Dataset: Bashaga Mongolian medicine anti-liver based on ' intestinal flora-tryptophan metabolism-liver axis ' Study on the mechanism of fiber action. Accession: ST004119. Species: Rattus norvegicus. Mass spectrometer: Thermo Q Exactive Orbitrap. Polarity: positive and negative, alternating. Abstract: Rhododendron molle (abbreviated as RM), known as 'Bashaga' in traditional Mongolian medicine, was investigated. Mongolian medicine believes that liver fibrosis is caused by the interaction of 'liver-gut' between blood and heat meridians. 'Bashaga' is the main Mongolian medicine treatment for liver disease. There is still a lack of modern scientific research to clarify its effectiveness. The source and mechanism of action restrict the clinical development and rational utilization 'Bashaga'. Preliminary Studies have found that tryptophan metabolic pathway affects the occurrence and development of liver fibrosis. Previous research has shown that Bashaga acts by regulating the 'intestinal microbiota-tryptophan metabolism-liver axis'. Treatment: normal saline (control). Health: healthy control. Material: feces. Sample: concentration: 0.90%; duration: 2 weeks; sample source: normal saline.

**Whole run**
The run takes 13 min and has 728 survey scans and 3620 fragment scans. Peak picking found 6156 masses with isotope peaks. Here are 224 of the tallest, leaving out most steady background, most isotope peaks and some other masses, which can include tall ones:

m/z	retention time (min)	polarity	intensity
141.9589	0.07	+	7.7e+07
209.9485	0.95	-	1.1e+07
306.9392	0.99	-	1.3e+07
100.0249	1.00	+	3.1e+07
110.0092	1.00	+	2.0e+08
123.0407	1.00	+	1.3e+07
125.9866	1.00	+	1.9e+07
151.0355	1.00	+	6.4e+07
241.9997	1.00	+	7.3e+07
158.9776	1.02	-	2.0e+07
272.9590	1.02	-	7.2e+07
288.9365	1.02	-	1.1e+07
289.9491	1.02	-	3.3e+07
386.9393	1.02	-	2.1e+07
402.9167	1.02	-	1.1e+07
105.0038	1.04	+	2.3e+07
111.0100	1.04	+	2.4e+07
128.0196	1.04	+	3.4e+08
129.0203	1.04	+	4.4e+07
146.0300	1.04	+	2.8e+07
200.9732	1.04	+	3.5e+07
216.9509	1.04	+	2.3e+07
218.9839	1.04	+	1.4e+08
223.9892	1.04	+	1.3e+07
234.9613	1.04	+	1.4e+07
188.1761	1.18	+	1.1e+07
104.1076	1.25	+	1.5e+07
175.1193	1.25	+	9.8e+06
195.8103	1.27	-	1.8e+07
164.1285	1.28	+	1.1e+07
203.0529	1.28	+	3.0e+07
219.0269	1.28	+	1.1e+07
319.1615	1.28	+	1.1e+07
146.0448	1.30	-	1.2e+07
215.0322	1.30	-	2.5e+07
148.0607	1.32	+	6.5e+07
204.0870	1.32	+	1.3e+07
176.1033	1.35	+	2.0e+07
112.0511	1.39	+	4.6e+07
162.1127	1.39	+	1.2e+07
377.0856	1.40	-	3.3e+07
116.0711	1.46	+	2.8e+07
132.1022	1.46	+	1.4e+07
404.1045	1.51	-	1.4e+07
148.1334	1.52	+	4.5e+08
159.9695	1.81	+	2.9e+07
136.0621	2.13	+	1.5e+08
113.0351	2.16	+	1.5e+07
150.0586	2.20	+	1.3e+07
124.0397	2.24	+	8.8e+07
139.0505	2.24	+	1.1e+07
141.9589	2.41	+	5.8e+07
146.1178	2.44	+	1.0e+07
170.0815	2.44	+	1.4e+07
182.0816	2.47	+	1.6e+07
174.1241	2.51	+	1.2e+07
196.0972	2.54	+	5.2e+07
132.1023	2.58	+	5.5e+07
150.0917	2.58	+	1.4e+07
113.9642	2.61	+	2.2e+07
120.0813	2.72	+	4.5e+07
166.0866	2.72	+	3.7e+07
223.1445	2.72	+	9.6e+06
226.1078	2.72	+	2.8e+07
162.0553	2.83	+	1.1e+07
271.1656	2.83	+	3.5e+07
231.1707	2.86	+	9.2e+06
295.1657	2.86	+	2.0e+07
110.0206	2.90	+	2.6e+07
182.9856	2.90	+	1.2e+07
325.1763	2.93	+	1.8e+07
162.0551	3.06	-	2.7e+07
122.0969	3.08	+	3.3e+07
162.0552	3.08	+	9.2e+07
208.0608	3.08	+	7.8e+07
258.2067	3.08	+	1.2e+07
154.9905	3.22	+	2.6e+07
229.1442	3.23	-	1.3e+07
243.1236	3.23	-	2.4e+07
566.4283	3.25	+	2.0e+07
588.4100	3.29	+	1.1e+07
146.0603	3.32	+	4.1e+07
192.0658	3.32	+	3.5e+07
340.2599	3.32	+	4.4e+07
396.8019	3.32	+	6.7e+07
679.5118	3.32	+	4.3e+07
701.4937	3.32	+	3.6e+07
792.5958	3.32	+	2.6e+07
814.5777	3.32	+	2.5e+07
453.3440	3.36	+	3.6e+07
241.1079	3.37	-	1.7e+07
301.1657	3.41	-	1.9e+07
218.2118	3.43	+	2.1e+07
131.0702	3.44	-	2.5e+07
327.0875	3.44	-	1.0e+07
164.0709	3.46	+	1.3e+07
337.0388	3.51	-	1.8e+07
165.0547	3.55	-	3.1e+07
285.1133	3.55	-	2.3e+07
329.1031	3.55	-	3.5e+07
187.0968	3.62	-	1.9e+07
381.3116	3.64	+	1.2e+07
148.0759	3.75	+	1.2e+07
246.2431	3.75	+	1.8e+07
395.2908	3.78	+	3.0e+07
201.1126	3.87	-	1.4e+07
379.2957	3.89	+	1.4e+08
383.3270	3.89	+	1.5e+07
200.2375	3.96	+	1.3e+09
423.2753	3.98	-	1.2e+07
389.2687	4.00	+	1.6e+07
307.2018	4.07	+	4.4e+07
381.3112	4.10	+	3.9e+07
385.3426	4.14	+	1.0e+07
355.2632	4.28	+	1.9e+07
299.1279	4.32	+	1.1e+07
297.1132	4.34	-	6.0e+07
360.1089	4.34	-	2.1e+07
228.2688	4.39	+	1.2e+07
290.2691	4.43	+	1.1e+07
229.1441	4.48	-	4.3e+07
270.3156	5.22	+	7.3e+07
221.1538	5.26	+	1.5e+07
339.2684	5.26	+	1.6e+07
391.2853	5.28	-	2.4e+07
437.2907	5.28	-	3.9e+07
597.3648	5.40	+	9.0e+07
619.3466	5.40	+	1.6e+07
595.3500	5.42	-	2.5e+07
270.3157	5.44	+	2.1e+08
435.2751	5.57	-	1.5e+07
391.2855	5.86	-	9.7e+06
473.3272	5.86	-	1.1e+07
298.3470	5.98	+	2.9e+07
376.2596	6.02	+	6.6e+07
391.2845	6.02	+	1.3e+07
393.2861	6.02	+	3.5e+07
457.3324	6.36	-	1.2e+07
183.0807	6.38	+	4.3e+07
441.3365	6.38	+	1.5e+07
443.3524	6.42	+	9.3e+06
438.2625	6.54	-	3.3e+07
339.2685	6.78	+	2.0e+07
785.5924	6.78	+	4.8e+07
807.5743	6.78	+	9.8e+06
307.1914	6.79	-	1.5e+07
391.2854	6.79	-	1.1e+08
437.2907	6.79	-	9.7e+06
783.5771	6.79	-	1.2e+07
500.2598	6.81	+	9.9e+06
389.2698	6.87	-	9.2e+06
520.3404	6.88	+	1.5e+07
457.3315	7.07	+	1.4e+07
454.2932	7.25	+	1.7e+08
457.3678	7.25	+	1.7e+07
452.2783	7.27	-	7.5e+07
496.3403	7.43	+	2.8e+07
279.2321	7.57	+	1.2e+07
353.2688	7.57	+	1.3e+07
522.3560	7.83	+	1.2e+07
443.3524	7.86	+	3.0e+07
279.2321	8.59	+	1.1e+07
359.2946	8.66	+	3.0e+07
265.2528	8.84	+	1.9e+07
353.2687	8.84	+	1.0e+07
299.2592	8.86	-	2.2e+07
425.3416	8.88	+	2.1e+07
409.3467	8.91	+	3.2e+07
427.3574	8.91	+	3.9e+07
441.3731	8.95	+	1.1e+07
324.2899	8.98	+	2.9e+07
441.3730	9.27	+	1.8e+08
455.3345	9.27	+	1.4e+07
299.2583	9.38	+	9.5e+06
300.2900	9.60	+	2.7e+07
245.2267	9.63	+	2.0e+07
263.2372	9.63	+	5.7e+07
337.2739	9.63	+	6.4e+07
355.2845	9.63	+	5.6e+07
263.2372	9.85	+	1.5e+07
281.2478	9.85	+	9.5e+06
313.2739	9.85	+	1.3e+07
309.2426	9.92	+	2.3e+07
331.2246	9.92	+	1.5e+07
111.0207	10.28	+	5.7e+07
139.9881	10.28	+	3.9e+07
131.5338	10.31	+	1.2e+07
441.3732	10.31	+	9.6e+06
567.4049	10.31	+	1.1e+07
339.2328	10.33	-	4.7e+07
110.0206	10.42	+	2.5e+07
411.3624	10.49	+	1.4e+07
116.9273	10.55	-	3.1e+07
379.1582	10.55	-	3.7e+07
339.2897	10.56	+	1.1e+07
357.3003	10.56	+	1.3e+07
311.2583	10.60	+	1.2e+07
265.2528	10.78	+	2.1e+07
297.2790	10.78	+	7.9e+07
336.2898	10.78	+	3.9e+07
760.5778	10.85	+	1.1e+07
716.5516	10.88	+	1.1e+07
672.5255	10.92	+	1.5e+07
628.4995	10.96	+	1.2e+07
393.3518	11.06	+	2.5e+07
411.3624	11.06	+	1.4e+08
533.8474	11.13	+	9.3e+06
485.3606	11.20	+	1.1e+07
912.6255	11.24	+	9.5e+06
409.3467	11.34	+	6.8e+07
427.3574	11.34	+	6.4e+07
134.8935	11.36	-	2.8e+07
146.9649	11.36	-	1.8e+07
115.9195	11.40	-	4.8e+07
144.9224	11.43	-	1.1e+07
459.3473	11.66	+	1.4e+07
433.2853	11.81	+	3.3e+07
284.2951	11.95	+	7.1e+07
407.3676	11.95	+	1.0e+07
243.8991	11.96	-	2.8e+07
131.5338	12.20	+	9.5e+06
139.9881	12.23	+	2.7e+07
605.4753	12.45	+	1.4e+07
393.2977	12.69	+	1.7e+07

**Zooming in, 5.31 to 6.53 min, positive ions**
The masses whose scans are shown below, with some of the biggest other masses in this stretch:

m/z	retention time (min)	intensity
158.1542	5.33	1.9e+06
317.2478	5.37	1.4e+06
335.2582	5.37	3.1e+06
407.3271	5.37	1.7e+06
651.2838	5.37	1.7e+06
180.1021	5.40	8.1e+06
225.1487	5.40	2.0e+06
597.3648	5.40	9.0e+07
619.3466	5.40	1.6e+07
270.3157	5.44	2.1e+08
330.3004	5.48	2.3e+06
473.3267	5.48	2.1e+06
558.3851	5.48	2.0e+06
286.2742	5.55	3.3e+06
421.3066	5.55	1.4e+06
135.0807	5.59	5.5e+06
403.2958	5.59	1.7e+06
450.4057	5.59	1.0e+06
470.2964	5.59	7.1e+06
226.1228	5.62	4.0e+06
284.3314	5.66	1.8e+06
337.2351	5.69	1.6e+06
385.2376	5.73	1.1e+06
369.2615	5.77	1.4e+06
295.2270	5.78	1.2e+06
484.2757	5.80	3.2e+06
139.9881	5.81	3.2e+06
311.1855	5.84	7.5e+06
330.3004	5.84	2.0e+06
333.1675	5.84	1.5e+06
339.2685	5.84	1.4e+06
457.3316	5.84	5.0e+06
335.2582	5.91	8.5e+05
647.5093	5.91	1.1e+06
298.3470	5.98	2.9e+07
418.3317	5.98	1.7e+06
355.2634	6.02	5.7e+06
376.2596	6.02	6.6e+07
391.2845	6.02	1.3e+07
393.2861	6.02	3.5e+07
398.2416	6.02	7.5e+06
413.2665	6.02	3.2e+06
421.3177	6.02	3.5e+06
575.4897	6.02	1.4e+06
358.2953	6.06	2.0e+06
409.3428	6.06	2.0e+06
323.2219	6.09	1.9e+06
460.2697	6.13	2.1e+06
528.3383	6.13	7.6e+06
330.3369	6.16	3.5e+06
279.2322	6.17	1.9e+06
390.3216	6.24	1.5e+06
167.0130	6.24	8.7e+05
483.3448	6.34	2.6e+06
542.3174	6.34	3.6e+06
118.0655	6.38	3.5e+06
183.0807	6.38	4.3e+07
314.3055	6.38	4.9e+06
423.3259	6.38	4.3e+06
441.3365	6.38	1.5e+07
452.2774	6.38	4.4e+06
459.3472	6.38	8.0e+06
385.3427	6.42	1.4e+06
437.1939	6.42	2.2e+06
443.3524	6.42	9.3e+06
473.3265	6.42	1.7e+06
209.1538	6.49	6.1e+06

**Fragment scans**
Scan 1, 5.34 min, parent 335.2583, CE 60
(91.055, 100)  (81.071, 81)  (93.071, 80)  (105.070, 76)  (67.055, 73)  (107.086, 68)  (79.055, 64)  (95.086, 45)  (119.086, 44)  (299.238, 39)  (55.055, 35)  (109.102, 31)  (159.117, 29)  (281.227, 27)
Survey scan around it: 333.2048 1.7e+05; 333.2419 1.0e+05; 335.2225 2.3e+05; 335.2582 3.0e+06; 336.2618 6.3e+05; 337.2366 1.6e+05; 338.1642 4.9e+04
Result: Tentatively the lipid MG 18:3 (C21H36O4, [M+H-H2O]+). Estimated probability 0.67.
Fragment ions:
- 299.238 C21H31O+ loss of 2 H2O
- 281.227 C21H29+ loss of 3 H2O
- 159.117 C12H15+
- 119.086 C9H11+
- 109.102 C8H13+
- 107.086 C8H11+
- 105.070 C8H9+
- 95.086 C7H11+
- 93.071 C7H9+
- 91.055 C7H7+
- 81.071 C6H9+
- 79.055 C6H7+
- 67.055 C5H7+
- 55.055 C4H7+

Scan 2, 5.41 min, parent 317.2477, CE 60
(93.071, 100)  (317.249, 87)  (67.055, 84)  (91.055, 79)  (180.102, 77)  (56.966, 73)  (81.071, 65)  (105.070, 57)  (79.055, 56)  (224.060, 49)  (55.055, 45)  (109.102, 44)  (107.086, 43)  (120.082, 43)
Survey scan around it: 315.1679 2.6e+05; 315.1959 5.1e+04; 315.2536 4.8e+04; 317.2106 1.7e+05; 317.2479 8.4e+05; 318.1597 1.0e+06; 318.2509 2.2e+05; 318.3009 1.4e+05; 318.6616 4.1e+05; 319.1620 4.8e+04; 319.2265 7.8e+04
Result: Elutes with scan 1, and together they fit one molecule, C21H36O4, as [M+H-H2O]+ there and [M+H-2H2O]+ here. That would make the ion C21H33O2+.
Fragment ions:
- 317.249 precursor
- 109.102 C8H13+
- 107.086 C8H11+
- 105.070 C8H9+
- 93.071 C7H9+
- 91.055 C7H7+
- 81.071 C6H9+
- 79.055 C6H7+
- 67.055 C5H7+
- 55.055 C4H7+

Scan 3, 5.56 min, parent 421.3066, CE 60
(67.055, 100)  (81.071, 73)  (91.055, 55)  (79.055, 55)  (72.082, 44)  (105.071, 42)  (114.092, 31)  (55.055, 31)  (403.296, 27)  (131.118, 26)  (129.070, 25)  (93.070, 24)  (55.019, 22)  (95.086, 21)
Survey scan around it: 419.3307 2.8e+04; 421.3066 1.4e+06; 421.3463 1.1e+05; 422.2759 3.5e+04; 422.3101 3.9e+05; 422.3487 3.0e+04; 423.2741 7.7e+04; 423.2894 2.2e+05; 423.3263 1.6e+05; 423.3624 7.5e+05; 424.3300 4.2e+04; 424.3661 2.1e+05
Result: Ion C24H41N2O4+, likely [M+H]+ of C24H40N2O4; structure open. Estimated probability 0.73.
Fragment ions:
- 131.118 C6H15N2O+
- 129.070 C10H9+
- 114.092 C6H12NO+
- 105.071 C8H9+
- 95.086 C7H11+
- 93.070 C7H9+
- 91.055 C7H7+
- 81.071 C6H9+
- 79.055 C6H7+
- 72.082 C4H10N+
- 67.055 C5H7+
- 55.055 C4H7+
- 55.019 C3H3O+

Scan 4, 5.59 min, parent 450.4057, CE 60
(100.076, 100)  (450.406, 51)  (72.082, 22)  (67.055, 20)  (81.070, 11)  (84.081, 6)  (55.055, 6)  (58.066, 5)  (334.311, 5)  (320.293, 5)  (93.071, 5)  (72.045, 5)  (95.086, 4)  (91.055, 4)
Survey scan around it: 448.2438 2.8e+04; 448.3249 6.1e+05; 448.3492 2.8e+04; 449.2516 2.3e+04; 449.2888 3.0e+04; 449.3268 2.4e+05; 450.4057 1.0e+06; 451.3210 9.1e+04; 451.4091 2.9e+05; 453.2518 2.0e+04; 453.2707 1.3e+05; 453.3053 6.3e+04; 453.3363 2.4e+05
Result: Ion C27H52N3O2+, likely [M+H]+ of C27H51N3O2; structure open. Estimated probability 0.91.
Chance of each structure for C27H51N3O2 [M+H]+:
- CCCCCC=CCC=CCCCCCCCC(=O)NCCCCNCCCNC(C)=O (in silico): 17%
- other: 83%
Fragment ions:
- 450.406 precursor
- 100.076 C5H10NO+
- 95.086 C7H11+
- 93.071 C7H9+
- 91.055 C7H7+
- 84.081 C5H10N+
- 81.070 C6H9+
- 72.082 C4H10N+
- 72.045 C3H6NO+
- 67.055 C5H7+
- 58.066 C3H8N+
- 55.055 C4H7+

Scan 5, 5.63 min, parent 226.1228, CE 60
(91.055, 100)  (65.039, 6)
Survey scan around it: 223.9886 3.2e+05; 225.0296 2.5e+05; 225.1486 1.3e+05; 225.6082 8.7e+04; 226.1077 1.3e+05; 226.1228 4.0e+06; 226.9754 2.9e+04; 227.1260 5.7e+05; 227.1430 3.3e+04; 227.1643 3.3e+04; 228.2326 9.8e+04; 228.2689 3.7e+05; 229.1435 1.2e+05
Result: Ion formula C15H16NO+; adduct and structure open. Estimated probability 1.00.
Fragment ions:
- 91.055 C7H7+
- 65.039 C5H5+

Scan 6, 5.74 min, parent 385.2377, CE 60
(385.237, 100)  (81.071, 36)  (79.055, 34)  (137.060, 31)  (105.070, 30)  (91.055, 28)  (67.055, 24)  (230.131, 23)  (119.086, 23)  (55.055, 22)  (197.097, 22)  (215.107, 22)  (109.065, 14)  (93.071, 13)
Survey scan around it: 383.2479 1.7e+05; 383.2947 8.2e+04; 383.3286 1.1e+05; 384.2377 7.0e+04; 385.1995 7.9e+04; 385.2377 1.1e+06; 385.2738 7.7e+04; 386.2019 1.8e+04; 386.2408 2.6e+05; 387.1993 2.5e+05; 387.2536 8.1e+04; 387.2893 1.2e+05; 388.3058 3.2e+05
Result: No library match. No confident formula. By mass alone: 119.086 C9H11+, 109.065 C7H9O+, 105.070 C8H9+, 93.071 C7H9+, 91.055 C7H7+, 81.071 C6H9+, 79.055 C6H7+, 67.055 C5H7+. Commonly read as 91.055 (benzyl or tropylium), though other structures fit.

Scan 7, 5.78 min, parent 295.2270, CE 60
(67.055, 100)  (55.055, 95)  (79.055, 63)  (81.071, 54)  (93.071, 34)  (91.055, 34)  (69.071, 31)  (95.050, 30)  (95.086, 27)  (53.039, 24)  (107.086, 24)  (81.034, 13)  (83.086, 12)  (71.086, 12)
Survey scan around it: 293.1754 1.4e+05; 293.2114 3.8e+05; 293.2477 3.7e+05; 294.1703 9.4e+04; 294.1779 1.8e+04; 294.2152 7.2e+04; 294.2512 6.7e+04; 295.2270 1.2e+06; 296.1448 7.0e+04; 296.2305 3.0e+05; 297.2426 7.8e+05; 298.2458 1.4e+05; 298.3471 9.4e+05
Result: Ion C18H31O3+, likely [M+H]+ of C18H30O3; structure open. Estimated probability 0.74.
Fragment ions:
- 107.086 C8H11+
- 95.086 C7H11+
- 95.050 C6H7O+
- 93.071 C7H9+
- 91.055 C7H7+
- 83.086 C6H11+
- 81.071 C6H9+
- 81.034 C5H5O+
- 79.055 C6H7+
- 71.086 C5H11+
- 69.071 C5H9+
- 67.055 C5H7+
- 55.055 C4H7+
- 53.039 C4H5+

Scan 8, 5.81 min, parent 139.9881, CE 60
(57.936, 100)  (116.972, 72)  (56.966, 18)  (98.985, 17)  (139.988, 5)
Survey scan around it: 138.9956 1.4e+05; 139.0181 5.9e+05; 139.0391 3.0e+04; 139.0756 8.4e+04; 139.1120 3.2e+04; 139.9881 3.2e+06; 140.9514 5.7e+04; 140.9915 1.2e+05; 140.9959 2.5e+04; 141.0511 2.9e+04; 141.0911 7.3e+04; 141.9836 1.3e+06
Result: Likely inorganic or metal-containing ion. Estimated probability 0.80.

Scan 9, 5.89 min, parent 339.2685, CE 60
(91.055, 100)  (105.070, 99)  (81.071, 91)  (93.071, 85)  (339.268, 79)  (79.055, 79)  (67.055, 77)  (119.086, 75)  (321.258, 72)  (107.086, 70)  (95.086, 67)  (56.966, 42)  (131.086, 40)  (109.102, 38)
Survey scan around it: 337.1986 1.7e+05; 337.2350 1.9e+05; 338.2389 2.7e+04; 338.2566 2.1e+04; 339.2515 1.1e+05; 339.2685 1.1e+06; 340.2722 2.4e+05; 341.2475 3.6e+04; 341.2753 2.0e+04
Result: Ion formula C24H35O+; adduct and structure open. Estimated probability 0.97.
Fragment ions:
- 339.268 precursor
- 131.086 C10H11+
- 119.086 C9H11+
- 109.102 C8H13+
- 107.086 C8H11+
- 105.070 C8H9+
- 95.086 C7H11+
- 93.071 C7H9+
- 91.055 C7H7+
- 81.071 C6H9+
- 79.055 C6H7+
- 67.055 C5H7+

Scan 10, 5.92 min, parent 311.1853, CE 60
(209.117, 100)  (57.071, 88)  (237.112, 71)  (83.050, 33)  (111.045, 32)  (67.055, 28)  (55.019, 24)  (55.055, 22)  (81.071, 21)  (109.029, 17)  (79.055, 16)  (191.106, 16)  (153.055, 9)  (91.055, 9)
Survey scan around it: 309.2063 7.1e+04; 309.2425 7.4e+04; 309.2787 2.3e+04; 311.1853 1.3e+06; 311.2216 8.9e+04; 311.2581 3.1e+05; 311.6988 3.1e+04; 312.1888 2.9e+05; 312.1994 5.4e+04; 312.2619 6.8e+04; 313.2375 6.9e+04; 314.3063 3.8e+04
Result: Ion C17H27O5+, likely [M+H]+ of C17H26O5; structure open. Estimated probability 0.85.
Fragment ions:
- 237.112 C13H17O4+ loss of C4H10O
- 209.117 C12H17O3+
- 153.055 C8H9O3+
- 111.045 C6H7O2+
- 109.029 C6H5O2+
- 91.055 C7H7+
- 83.050 C5H7O+
- 81.071 C6H9+
- 79.055 C6H7+
- 67.055 C5H7+
- 57.071 C4H9+
- 55.055 C4H7+
- 55.019 C3H3O+

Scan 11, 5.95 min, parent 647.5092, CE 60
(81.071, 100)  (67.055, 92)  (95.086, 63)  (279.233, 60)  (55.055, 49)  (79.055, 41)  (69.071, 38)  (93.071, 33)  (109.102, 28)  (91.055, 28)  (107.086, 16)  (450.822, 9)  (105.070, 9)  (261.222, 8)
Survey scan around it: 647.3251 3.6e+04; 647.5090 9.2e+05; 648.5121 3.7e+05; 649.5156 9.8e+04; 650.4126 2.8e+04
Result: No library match. No confident formula. By mass alone: 109.102 C8H13+, 107.086 C8H11+, 105.070 C8H9+, 95.086 C7H11+, 93.071 C7H9+, 91.055 C7H7+, 81.071 C6H9+, 79.055 C6H7+, 69.071 C5H9+. Commonly read as 91.055 (benzyl or tropylium), though other structures fit.

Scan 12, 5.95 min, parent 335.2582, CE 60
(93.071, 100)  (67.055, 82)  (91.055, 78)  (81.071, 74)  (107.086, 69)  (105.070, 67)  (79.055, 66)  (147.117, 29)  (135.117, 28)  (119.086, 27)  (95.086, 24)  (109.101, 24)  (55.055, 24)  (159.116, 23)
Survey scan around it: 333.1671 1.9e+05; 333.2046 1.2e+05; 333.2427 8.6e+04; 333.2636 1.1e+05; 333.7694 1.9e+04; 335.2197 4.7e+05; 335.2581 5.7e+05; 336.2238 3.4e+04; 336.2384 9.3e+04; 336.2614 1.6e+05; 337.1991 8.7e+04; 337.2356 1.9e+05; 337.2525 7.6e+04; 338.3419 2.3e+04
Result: Tentatively the lipid MG 18:3 (C21H36O4, [M+H-H2O]+). Estimated probability 0.66.
Fragment ions:
- 147.117 C11H15+
- 135.117 C10H15+
- 119.086 C9H11+
- 109.101 C8H13+
- 107.086 C8H11+
- 105.070 C8H9+
- 95.086 C7H11+
- 93.071 C7H9+
- 91.055 C7H7+
- 81.071 C6H9+
- 79.055 C6H7+
- 67.055 C5H7+
- 55.055 C4H7+

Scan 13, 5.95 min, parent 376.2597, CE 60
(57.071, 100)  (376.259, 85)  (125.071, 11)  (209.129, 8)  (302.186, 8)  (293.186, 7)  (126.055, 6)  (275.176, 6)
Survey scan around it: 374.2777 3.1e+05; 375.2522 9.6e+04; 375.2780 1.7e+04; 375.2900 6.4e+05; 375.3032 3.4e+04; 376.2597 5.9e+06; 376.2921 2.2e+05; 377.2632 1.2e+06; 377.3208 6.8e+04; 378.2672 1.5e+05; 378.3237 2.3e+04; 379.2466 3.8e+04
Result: [M+H]+ of C21H33N3O3, probably CC(C)(C)C(=O)Nc1cc(NC(=O)C(C)(C)C)cc(NC(=O)C(C)(C)C)c1. Estimated probability 0.74.
Chance of each structure for C21H33N3O3 [M+H]+:
- CC(C)(C)C(=O)Nc1cc(NC(=O)C(C)(C)C)cc(NC(=O)C(C)(C)C)c1: 74%
- other: 26%
Fragment ions:
- 376.259 precursor
- 209.129 C11H17N2O2+
- 126.055 C6H8NO2+
- 125.071 C6H9N2O+
- 57.071 C4H9+ from *C(C)(C)C

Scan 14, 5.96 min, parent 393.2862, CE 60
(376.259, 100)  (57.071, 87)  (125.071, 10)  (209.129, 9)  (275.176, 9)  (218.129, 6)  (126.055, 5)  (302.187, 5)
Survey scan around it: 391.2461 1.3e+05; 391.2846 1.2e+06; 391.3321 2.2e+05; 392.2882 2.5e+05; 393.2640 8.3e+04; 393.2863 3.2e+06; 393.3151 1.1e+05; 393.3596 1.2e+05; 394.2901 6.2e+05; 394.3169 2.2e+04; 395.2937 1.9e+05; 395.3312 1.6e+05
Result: Comes out with scan 13, and together they fit one molecule, C21H33N3O3, as [M+H]+ there and [M+NH4]+ here. The ion is then C21H37N4O3+.

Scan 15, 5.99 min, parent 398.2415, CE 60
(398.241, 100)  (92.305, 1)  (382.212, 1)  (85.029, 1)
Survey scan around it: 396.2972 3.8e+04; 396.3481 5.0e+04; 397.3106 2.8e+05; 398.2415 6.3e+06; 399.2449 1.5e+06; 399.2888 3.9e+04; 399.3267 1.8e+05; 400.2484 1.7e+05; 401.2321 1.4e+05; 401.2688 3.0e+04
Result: Appears at about the same time as scan 13, and together they fit one molecule, C21H33N3O3, as [M+H]+ there and [M+Na]+ here. The ion is then C21H33N3NaO3+.
Fragment ions:
- 398.241 precursor
- 382.212 C20H29N3NaO3+ loss of CH4
- 85.029 C4H5O2+

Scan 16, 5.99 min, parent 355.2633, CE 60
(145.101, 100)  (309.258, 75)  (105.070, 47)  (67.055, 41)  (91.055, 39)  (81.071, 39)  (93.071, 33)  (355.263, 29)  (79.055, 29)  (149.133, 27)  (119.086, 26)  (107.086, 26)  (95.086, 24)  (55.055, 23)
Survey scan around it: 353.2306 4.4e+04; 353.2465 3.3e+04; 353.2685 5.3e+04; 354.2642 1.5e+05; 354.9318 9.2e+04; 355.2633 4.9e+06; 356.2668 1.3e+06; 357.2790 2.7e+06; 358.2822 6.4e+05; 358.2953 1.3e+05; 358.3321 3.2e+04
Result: [M+H-2H2O]+ of C24H38O4; best candidate, uncertain: 12-Ketolithocholic acid, CC(CCC(=O)O)C1CCC2C3CCC4CC(O)CCC4(C)C3CC(=O)C12C. Estimated probability 0.67. Likely class: Steroids and steroid derivatives.
Chance of each structure for C24H38O4 [M+H-2H2O]+:
- 12-Ketolithocholic acid, CC(CCC(=O)O)C1CCC2C3CCC4CC(O)CCC4(C)C3CC(=O)C12C: 67%
- other: 33%
Fragment ions:
- 355.263 precursor
- 149.133 C11H17+
- 145.101 C11H13+
- 119.086 C9H11+
- 107.086 C8H11+
- 105.070 C8H9+
- 95.086 C7H11+
- 93.071 C7H9+
- 91.055 C7H7+
- 81.071 C6H9+
- 79.055 C6H7+
- 67.055 C5H7+
- 55.055 C4H7+

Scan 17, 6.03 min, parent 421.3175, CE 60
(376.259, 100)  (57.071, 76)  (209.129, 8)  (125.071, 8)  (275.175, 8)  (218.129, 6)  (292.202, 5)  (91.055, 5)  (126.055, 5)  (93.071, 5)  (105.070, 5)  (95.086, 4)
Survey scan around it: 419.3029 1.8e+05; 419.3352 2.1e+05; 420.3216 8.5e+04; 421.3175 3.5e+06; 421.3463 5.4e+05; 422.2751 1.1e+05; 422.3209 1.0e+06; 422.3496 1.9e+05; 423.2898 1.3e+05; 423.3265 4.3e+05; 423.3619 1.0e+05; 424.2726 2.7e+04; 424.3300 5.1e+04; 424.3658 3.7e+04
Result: Tentative composition C23H41N4O3+.

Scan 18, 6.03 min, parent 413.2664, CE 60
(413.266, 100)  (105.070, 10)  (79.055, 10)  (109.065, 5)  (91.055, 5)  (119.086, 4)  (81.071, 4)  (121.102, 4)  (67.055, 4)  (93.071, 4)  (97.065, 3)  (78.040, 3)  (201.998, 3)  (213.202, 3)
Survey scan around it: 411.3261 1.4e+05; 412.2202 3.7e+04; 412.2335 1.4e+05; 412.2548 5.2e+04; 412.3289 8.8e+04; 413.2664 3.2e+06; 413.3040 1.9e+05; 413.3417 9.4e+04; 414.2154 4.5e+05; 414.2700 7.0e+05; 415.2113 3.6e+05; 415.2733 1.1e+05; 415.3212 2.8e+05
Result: Tentative composition C24H38NaO4+. Estimated probability 0.71.
Chance of each structure for C24H38O4 [M+Na]+:
- Apocholic acid, CC(CCC(=O)O)C1CCC2=C3CCC4CC(O)CCC4(C)C3CC(O)C21C: 14%
- 3a,7k-chenodeoxy-cholic-acid, CC(CCC(=O)O)C1CCC2C3C(=O)CC4CC(O)CCC4(C)C3CCC12C: 5%
- other: 81%
Fragment ions:
- 413.266 precursor
- 121.102 C9H13+
- 119.086 C9H11+
- 109.065 C7H9O+
- 105.070 C8H9+
- 97.065 C6H9O+
- 93.071 C7H9+
- 91.055 C7H7+
- 81.071 C6H9+
- 79.055 C6H7+
- 67.055 C5H7+

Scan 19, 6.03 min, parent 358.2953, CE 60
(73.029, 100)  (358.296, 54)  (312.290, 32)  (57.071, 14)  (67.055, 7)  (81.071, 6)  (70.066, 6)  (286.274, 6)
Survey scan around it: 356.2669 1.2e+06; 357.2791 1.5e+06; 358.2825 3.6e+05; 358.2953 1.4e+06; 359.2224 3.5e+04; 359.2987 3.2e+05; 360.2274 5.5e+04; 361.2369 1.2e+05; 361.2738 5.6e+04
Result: Tentative composition C20H40NO4+. Another ion of the same compound would help confirm this. Estimated probability 0.83.
Fragment ions:
- 358.296 precursor
- 81.071 C6H9+
- 73.029 C3H5O2+
- 70.066 C4H8N+
- 67.055 C5H7+
- 57.071 C4H9+

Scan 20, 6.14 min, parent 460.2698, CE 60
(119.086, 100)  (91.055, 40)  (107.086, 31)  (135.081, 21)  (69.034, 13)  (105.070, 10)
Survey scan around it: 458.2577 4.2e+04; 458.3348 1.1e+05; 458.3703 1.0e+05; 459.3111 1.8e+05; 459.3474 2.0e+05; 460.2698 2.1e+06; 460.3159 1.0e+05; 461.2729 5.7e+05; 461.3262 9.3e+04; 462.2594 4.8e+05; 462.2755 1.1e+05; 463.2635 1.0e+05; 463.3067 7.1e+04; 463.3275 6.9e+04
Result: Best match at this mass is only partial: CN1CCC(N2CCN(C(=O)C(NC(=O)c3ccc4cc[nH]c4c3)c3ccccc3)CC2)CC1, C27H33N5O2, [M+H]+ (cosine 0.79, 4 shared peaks). Ranked ion formulas (unconfirmed): C26H38NO6+ 0.68. Under C26H38NO6+: fragments: 135.081 C9H11O+, 119.086 C9H11+, 107.086 C8H11+, 105.070 C8H9+, 91.055 C7H7+, 69.034 C4H5O+.

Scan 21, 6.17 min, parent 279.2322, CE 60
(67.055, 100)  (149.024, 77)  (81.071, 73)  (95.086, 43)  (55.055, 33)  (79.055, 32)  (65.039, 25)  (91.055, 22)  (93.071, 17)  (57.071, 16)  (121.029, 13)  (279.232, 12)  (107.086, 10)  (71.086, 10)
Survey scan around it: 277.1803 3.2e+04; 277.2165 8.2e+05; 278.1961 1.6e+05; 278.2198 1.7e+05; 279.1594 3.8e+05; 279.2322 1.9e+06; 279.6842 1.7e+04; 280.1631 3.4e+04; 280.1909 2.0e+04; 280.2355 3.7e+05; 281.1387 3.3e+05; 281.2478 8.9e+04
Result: Tentatively the lipid FA 18:2;O (C18H32O3, [M+H-H2O]+). Estimated probability 0.54.
Fragment ions:
- 279.232 precursor
- 107.086 C8H11+
- 95.086 C7H11+
- 93.071 C7H9+
- 91.055 C7H7+
- 81.071 C6H9+
- 79.055 C6H7+
- 71.086 C5H11+
- 67.055 C5H7+
- 65.039 C5H5+
- 57.071 C4H9+
- 55.055 C4H7+

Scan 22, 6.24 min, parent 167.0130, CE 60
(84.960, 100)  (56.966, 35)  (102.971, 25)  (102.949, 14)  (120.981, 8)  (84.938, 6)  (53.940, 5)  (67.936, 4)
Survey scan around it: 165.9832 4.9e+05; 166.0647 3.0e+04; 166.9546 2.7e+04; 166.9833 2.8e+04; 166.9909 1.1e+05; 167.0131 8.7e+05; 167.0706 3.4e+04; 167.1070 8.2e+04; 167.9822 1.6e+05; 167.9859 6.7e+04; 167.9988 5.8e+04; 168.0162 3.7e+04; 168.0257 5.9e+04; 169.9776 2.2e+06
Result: Reads as calcium adduct ion (CaC5H7N2O2+). Estimated probability 0.75.

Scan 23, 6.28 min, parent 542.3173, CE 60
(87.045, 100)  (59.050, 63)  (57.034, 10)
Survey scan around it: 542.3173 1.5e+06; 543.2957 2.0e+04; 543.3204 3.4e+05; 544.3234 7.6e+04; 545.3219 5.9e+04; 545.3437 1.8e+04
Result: Tentative composition C24H48NO12+. Estimated probability 0.69.
Fragment ions:
- 87.045 C4H7O2+
- 59.050 C3H7O+
- 57.034 C3H5O+

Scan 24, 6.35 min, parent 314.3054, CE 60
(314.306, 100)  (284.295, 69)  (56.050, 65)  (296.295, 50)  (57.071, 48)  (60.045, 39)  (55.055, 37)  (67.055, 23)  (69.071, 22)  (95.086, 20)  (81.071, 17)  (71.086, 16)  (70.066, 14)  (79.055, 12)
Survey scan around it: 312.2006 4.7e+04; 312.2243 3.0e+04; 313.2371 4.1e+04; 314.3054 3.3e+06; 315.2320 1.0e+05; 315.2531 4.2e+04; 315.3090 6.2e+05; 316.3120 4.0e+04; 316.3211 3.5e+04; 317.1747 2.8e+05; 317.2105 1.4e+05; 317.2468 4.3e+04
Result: Ion formula C19H40NO2+; adduct and structure open. Estimated probability 1.00.
Chance of each structure for C19H39NO2 [M+H]+:
- 2-amino-1-hydroxynonadecan-3-one, CCCCCCCCCCCCCCCCC(=O)C(N)CO: 10%
- other: 90%
Fragment ions:
- 314.306 precursor
- 95.086 C7H11+
- 81.071 C6H9+
- 79.055 C6H7+
- 71.086 C5H11+
- 70.066 C4H8N+
- 69.071 C5H9+
- 67.055 C5H7+
- 60.045 C2H6NO+
- 57.071 C4H9+
- 56.050 C3H6N+
- 55.055 C4H7+

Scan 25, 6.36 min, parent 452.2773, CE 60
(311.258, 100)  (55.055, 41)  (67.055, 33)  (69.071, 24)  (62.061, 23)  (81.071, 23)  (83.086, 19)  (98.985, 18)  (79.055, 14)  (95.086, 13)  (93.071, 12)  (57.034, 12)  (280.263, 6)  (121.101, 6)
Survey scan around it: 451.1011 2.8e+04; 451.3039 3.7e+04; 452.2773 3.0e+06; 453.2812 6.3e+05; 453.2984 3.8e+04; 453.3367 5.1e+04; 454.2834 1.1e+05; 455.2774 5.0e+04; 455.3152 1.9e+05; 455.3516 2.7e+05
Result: Ion formula C21H43NO7P+; adduct and structure open. Estimated probability 1.00.
Fragment ions:
- 121.101 C9H13+
- 98.985 H4O4P+
- 95.086 C7H11+
- 93.071 C7H9+
- 83.086 C6H11+
- 81.071 C6H9+
- 79.055 C6H7+
- 69.071 C5H9+
- 67.055 C5H7+
- 62.061 C2H8NO+
- 57.034 C3H5O+
- 55.055 C4H7+

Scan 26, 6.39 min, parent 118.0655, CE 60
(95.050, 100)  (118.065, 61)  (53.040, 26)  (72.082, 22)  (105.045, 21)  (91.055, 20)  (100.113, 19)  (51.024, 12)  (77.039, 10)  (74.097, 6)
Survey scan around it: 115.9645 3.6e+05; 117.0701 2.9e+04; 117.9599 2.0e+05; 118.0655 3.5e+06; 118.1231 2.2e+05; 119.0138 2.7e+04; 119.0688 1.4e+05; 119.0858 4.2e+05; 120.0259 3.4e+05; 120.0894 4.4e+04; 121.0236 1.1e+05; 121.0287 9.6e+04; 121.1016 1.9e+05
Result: Ion formula C8H8N+; adduct and structure open. Much of the strong signal is not assigned to this ion.

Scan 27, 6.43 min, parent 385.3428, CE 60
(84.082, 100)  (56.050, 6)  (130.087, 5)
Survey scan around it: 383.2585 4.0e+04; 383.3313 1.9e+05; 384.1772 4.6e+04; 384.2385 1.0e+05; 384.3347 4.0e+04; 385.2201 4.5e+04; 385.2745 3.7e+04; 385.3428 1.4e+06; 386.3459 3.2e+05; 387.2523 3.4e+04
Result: Ion C22H45N2O3+, likely [M+H]+ of C22H44N2O3; structure open. Estimated probability 0.96. Likely class: Carboxylic acids and derivatives.
Chance of each structure for C22H44N2O3 [M+H]+:
- 2-amino-6-(hexadecanoylamino)hexanoic acid, CCCCCCCCCCCCCCCC(=O)NCCCCC(N)C(=O)O: 18%
- Lys-C16:0, CCCCCCCCCCCCCCCC(=O)NC(CCCCN)C(=O)O: 12%
- other: 70%
Fragment ions:
- 130.087 C6H12NO2+
- 84.082 C5H10N+
- 56.050 C3H6N+

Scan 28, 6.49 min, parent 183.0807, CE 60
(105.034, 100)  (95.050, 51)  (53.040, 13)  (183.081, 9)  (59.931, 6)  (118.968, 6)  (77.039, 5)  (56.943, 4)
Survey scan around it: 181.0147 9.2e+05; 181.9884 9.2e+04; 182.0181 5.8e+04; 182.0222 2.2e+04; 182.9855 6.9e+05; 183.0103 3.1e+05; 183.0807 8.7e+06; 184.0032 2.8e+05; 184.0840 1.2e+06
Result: [M+H]+ of C13H10O, probably Benzophenone, O=C(c1ccccc1)c1ccccc1. Estimated probability 0.89.
Chance of each structure for C13H10O [M+H]+:
- Benzophenone, O=C(c1ccccc1)c1ccccc1: 89%
- other: 11%
Fragment ions:
- 183.081 precursor
- 105.034 C7H5O+ benzoyl
- 95.050 C6H7O+ loss of C7H4
- 77.039 C6H5+ phenyl
- 53.040 C4H5+

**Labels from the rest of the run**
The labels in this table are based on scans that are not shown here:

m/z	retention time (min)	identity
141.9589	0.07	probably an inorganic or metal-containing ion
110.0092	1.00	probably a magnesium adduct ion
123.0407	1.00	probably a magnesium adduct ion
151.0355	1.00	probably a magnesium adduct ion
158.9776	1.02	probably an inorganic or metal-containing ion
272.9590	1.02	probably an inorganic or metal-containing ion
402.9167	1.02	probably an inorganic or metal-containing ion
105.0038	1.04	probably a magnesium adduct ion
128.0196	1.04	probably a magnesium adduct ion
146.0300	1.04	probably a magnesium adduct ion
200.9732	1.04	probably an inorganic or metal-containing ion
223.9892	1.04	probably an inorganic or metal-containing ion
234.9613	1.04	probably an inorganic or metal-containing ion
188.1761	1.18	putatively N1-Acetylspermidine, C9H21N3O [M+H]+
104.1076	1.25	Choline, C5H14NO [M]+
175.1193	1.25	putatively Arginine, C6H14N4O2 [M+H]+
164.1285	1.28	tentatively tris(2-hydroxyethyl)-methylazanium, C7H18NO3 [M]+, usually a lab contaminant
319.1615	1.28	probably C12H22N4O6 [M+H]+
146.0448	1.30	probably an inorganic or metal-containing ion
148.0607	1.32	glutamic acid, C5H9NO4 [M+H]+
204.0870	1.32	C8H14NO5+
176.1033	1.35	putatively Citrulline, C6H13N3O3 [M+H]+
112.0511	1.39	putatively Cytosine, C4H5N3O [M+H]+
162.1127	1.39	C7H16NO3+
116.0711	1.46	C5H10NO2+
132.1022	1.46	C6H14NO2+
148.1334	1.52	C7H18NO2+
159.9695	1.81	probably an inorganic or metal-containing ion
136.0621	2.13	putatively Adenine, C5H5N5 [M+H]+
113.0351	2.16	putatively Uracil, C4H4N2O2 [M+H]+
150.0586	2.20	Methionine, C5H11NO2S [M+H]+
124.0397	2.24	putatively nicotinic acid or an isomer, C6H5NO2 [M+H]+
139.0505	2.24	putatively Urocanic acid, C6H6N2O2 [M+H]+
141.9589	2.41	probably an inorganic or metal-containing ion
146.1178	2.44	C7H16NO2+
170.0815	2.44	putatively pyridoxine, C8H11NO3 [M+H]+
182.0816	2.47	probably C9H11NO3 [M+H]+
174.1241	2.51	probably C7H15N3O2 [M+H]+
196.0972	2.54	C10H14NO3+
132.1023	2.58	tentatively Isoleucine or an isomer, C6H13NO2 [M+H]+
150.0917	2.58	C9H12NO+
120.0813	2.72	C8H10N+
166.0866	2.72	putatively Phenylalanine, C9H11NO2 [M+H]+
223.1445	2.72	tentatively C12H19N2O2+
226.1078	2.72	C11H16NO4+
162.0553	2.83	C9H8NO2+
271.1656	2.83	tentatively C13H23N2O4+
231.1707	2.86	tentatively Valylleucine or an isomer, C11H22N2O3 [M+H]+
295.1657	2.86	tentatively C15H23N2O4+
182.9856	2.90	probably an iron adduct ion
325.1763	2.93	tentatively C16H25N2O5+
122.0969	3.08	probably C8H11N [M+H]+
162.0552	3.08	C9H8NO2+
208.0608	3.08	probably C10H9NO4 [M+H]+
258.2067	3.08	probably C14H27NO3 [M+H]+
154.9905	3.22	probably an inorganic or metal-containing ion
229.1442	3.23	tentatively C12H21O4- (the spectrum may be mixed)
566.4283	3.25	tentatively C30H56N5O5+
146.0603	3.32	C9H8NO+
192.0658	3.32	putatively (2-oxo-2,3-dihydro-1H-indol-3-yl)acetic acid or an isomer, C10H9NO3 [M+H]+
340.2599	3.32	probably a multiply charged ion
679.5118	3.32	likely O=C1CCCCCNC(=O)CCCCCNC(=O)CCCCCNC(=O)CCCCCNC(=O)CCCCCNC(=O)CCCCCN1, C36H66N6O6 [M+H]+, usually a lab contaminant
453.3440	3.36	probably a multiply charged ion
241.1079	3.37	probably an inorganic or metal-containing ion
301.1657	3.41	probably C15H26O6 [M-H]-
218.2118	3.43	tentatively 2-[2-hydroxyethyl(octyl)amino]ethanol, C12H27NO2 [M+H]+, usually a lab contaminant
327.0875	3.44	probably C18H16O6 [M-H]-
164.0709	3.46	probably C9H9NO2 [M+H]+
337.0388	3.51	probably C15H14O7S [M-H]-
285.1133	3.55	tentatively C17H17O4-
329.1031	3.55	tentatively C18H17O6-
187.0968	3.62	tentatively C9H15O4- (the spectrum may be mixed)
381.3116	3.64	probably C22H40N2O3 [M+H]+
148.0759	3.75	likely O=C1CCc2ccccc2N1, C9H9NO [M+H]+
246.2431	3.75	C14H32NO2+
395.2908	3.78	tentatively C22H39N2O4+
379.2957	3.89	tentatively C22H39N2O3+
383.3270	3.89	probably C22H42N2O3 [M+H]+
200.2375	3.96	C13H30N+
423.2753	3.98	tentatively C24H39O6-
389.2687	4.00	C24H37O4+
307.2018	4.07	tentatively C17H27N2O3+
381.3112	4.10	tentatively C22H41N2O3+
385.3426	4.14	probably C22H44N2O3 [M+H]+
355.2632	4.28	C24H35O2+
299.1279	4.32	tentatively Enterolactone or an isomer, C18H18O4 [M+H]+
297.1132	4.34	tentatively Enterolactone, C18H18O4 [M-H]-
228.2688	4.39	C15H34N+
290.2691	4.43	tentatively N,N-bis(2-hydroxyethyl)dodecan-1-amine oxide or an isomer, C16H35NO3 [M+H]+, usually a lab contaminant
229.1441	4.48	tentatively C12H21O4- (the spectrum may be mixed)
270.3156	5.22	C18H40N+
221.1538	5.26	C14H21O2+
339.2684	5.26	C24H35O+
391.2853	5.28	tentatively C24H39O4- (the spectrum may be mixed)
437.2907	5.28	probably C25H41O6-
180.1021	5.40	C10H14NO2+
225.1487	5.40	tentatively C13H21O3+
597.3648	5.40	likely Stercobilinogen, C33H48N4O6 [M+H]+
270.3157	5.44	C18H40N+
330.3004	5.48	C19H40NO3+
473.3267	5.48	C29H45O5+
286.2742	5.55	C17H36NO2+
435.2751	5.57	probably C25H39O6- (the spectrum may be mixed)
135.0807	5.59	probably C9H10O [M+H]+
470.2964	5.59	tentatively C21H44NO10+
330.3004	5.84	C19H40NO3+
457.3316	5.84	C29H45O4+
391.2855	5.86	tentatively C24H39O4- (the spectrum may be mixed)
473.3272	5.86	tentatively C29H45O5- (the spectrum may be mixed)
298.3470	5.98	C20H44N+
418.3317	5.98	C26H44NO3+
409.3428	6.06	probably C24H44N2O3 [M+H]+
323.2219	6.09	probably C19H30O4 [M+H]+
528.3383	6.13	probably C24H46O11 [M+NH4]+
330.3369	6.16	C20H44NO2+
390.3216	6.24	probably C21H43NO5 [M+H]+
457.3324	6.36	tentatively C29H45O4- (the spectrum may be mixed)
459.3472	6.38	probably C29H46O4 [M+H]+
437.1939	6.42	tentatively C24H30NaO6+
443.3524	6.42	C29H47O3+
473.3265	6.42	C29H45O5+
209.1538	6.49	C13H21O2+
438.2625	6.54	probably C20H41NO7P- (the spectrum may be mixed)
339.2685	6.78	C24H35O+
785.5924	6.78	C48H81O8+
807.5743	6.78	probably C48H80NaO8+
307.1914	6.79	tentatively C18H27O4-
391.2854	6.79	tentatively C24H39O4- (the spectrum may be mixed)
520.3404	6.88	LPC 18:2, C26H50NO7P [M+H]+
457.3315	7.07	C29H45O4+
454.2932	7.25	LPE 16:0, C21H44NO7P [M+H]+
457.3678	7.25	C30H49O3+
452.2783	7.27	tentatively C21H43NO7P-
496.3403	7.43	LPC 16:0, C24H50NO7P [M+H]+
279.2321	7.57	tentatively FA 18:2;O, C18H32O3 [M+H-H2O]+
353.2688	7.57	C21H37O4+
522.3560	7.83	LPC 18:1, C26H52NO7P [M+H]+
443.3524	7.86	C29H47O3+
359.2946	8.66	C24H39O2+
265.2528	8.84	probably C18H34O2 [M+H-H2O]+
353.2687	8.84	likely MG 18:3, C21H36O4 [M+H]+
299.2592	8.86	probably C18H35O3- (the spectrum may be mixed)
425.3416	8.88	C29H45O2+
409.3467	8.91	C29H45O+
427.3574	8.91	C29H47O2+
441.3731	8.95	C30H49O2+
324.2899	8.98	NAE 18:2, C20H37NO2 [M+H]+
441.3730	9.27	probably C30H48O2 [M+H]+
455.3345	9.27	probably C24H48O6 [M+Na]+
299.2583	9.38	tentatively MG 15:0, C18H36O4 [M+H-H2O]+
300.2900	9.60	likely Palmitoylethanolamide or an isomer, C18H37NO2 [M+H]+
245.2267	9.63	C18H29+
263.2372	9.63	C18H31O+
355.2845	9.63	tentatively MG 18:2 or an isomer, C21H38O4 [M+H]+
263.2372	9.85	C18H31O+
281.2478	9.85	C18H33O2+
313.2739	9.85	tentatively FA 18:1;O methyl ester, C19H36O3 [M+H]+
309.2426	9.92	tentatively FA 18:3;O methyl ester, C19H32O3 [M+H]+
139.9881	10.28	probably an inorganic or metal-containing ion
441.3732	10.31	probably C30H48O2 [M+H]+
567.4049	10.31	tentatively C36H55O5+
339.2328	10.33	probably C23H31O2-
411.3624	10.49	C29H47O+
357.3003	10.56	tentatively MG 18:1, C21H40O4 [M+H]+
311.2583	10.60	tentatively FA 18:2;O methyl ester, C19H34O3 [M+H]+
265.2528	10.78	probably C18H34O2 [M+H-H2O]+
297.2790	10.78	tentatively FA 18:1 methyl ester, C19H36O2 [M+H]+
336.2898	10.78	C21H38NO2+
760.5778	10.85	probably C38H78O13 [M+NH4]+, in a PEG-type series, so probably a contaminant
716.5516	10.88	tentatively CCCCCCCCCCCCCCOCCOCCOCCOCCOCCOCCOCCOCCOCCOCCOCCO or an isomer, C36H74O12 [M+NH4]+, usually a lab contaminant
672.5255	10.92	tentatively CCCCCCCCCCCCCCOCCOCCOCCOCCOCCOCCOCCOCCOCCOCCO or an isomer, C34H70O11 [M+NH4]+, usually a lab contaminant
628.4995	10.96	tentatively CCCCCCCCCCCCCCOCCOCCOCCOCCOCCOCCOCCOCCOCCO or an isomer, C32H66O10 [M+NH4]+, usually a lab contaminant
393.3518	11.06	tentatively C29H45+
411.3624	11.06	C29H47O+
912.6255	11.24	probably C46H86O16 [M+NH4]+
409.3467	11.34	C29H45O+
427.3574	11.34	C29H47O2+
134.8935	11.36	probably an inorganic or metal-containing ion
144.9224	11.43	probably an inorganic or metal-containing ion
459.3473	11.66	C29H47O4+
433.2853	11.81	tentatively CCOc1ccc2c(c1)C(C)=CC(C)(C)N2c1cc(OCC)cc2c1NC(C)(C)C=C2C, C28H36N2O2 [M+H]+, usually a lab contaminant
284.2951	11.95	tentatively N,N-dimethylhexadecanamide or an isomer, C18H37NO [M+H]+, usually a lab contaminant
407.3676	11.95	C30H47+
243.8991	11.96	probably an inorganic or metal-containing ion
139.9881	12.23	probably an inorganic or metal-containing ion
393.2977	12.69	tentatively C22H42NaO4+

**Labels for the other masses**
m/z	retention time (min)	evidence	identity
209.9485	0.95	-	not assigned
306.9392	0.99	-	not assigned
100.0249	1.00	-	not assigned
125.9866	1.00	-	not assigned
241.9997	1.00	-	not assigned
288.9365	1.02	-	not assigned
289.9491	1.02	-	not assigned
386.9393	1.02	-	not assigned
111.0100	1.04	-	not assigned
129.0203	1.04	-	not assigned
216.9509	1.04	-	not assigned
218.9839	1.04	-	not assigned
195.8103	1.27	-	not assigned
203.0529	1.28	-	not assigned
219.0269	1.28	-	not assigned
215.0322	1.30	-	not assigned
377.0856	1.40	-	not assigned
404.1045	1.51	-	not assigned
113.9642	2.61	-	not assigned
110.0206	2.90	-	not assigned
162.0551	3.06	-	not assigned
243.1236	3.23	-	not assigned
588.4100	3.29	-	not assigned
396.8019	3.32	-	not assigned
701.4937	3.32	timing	probably [M+Na]+ of the molecule that gives 679.5118 (C36H66N6O6), usually a lab contaminant
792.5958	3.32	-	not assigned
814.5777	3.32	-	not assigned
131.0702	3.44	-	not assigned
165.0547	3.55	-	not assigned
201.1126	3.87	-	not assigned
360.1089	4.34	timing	probably [M+NO3]- of the molecule that gives 297.1132 (tentatively Enterolactone)
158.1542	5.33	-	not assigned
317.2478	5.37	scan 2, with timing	probably [M+H-2H2O]+ of the molecule that gives 335.2582 (tentatively MG 18:3)
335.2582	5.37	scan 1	tentatively MG 18:3, C21H36O4 [M+H-H2O]+
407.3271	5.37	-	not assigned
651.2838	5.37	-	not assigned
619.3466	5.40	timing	probably [M+Na]+ of the molecule that gives 597.3648 (likely Stercobilinogen)
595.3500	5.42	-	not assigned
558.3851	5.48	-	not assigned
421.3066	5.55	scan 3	probably C24H40N2O4 [M+H]+
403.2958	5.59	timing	probably [M+H-H2O]+ of the molecule that gives 421.3066 (C24H40N2O4)
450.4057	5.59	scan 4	probably C27H51N3O2 [M+H]+
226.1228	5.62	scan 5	C15H16NO+
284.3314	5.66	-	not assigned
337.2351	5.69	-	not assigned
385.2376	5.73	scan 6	not assigned
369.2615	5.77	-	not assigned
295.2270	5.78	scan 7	probably C18H30O3 [M+H]+
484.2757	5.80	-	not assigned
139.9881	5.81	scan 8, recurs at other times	probably an inorganic or metal-containing ion (perhaps background, or a peak's tail)
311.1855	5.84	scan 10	probably C17H26O5 [M+H]+
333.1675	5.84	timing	probably [M+Na]+ of the molecule that gives 311.1855 (C17H26O5)
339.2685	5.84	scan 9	C24H35O+
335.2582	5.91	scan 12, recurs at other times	tentatively MG 18:3, C21H36O4 [M+H-H2O]+ (perhaps background, or a peak's tail)
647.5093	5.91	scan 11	not assigned
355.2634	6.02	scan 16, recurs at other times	tentatively 12-Ketolithocholic acid, C24H38O4 [M+H-2H2O]+ (perhaps background, or a peak's tail)
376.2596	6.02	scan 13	likely CC(C)(C)C(=O)Nc1cc(NC(=O)C(C)(C)C)cc(NC(=O)C(C)(C)C)c1, C21H33N3O3 [M+H]+, usually a lab contaminant
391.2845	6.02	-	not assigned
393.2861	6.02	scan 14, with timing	probably [M+NH4]+ of the molecule that gives 376.2596 (C21H33N3O3), usually a lab contaminant
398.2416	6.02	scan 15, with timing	probably [M+Na]+ of the molecule that gives 376.2596 (C21H33N3O3), usually a lab contaminant
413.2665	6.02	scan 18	tentatively C24H38NaO4+
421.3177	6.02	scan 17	tentatively C23H41N4O3+
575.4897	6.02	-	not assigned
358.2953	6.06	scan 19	tentatively C20H40NO4+
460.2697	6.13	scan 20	not assigned
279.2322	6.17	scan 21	tentatively FA 18:2;O, C18H32O3 [M+H-H2O]+
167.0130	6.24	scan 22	probably a calcium adduct ion
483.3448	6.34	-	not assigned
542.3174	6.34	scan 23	tentatively C24H48NO12+
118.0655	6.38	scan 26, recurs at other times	probably C8H8N+ (the spectrum may be mixed) (perhaps background, or a peak's tail)
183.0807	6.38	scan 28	likely Benzophenone, C13H10O [M+H]+, usually a lab contaminant
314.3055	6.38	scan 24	C19H40NO2+
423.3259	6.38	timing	probably [M+H-2H2O]+ of the molecule that gives 459.3472 (C29H46O4)
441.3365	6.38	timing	probably [M+H-H2O]+ of the molecule that gives 459.3472 (C29H46O4)
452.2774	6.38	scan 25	C21H43NO7P+
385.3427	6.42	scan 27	probably C22H44N2O3 [M+H]+
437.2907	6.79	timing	probably [M+HCOO]- of the molecule that gives 391.2854 (tentatively C24H40O4)
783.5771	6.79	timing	probably [2M-H]- of the molecule that gives 391.2854 (tentatively C24H40O4)
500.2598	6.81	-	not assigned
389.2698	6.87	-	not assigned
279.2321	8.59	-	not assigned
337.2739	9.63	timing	probably [M+H-H2O]+ of the molecule that gives 355.2845 (tentatively MG 18:2 or an isomer)
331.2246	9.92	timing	probably [M+Na]+ of the molecule that gives 309.2426 (tentatively FA 18:3;O methyl ester)
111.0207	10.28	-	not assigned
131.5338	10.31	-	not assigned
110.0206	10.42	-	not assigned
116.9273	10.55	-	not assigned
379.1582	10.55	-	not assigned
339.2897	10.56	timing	probably [M+H-H2O]+ of the molecule that gives 357.3003 (tentatively MG 18:1)
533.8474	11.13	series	probably a PEG-type polymer or detergent, in a series 44.026 Da apart in neutral mass
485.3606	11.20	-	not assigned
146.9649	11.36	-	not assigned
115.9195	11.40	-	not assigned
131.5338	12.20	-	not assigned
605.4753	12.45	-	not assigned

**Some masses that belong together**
- At 3.32 min, 2 masses probably come from one molecule, likely O=C1CCCCCNC(=O)CCCCCNC(=O)CCCCCNC(=O)CCCCCNC(=O)CCCCCNC(=O)CCCCCN1 (C36H66N6O6), usually a lab contaminant: 679.5118 [M+H]+ and 701.4937 [M+Na]+.
- At 4.34 min, 2 masses probably come from one molecule, tentatively Enterolactone (C18H18O4): 297.1132 [M-H]- and 360.1089 [M+NO3]-.
- At 5.37 min, 2 masses probably come from one molecule, tentatively MG 18:3 (C21H36O4): 335.2582 [M+H-H2O]+ and 317.2478 [M+H-2H2O]+.
- At 5.40 min, 2 masses probably come from one molecule, likely Stercobilinogen (C33H48N4O6): 597.3648 [M+H]+ and 619.3466 [M+Na]+.
- At 5.55 min, 2 masses probably come from one molecule, C24H40N2O4: 421.3066 [M+H]+ and 403.2958 [M+H-H2O]+.
- At 5.84 min, 2 masses probably come from one molecule, C17H26O5: 311.1855 [M+H]+ and 333.1675 [M+Na]+.
- At 6.02 min, 3 masses probably come from one molecule, likely CC(C)(C)C(=O)Nc1cc(NC(=O)C(C)(C)C)cc(NC(=O)C(C)(C)C)c1 (C21H33N3O3), usually a lab contaminant: 376.2596 [M+H]+, 398.2416 [M+Na]+ and 393.2861 [M+NH4]+.
- At 6.38 min, 3 masses probably come from one molecule, C29H46O4: 459.3472 [M+H]+, 441.3365 [M+H-H2O]+ and 423.3259 [M+H-2H2O]+.
- At 6.79 min, 3 masses probably come from one molecule, C24H40O4: 391.2854 [M-H]-, 437.2907 [M+HCOO]- and 783.5771 [2M-H]-.
- At 9.63 min, 2 masses probably come from one molecule, tentatively MG 18:2 or an isomer (C21H38O4): 355.2845 [M+H]+ and 337.2739 [M+H-H2O]+.
- At 9.92 min, 2 masses probably come from one molecule, tentatively FA 18:3;O methyl ester (C19H32O3): 309.2426 [M+H]+ and 331.2246 [M+Na]+.
- At 10.56 min, 2 masses probably come from one molecule, tentatively MG 18:1 (C21H40O4): 357.3003 [M+H]+ and 339.2897 [M+H-H2O]+.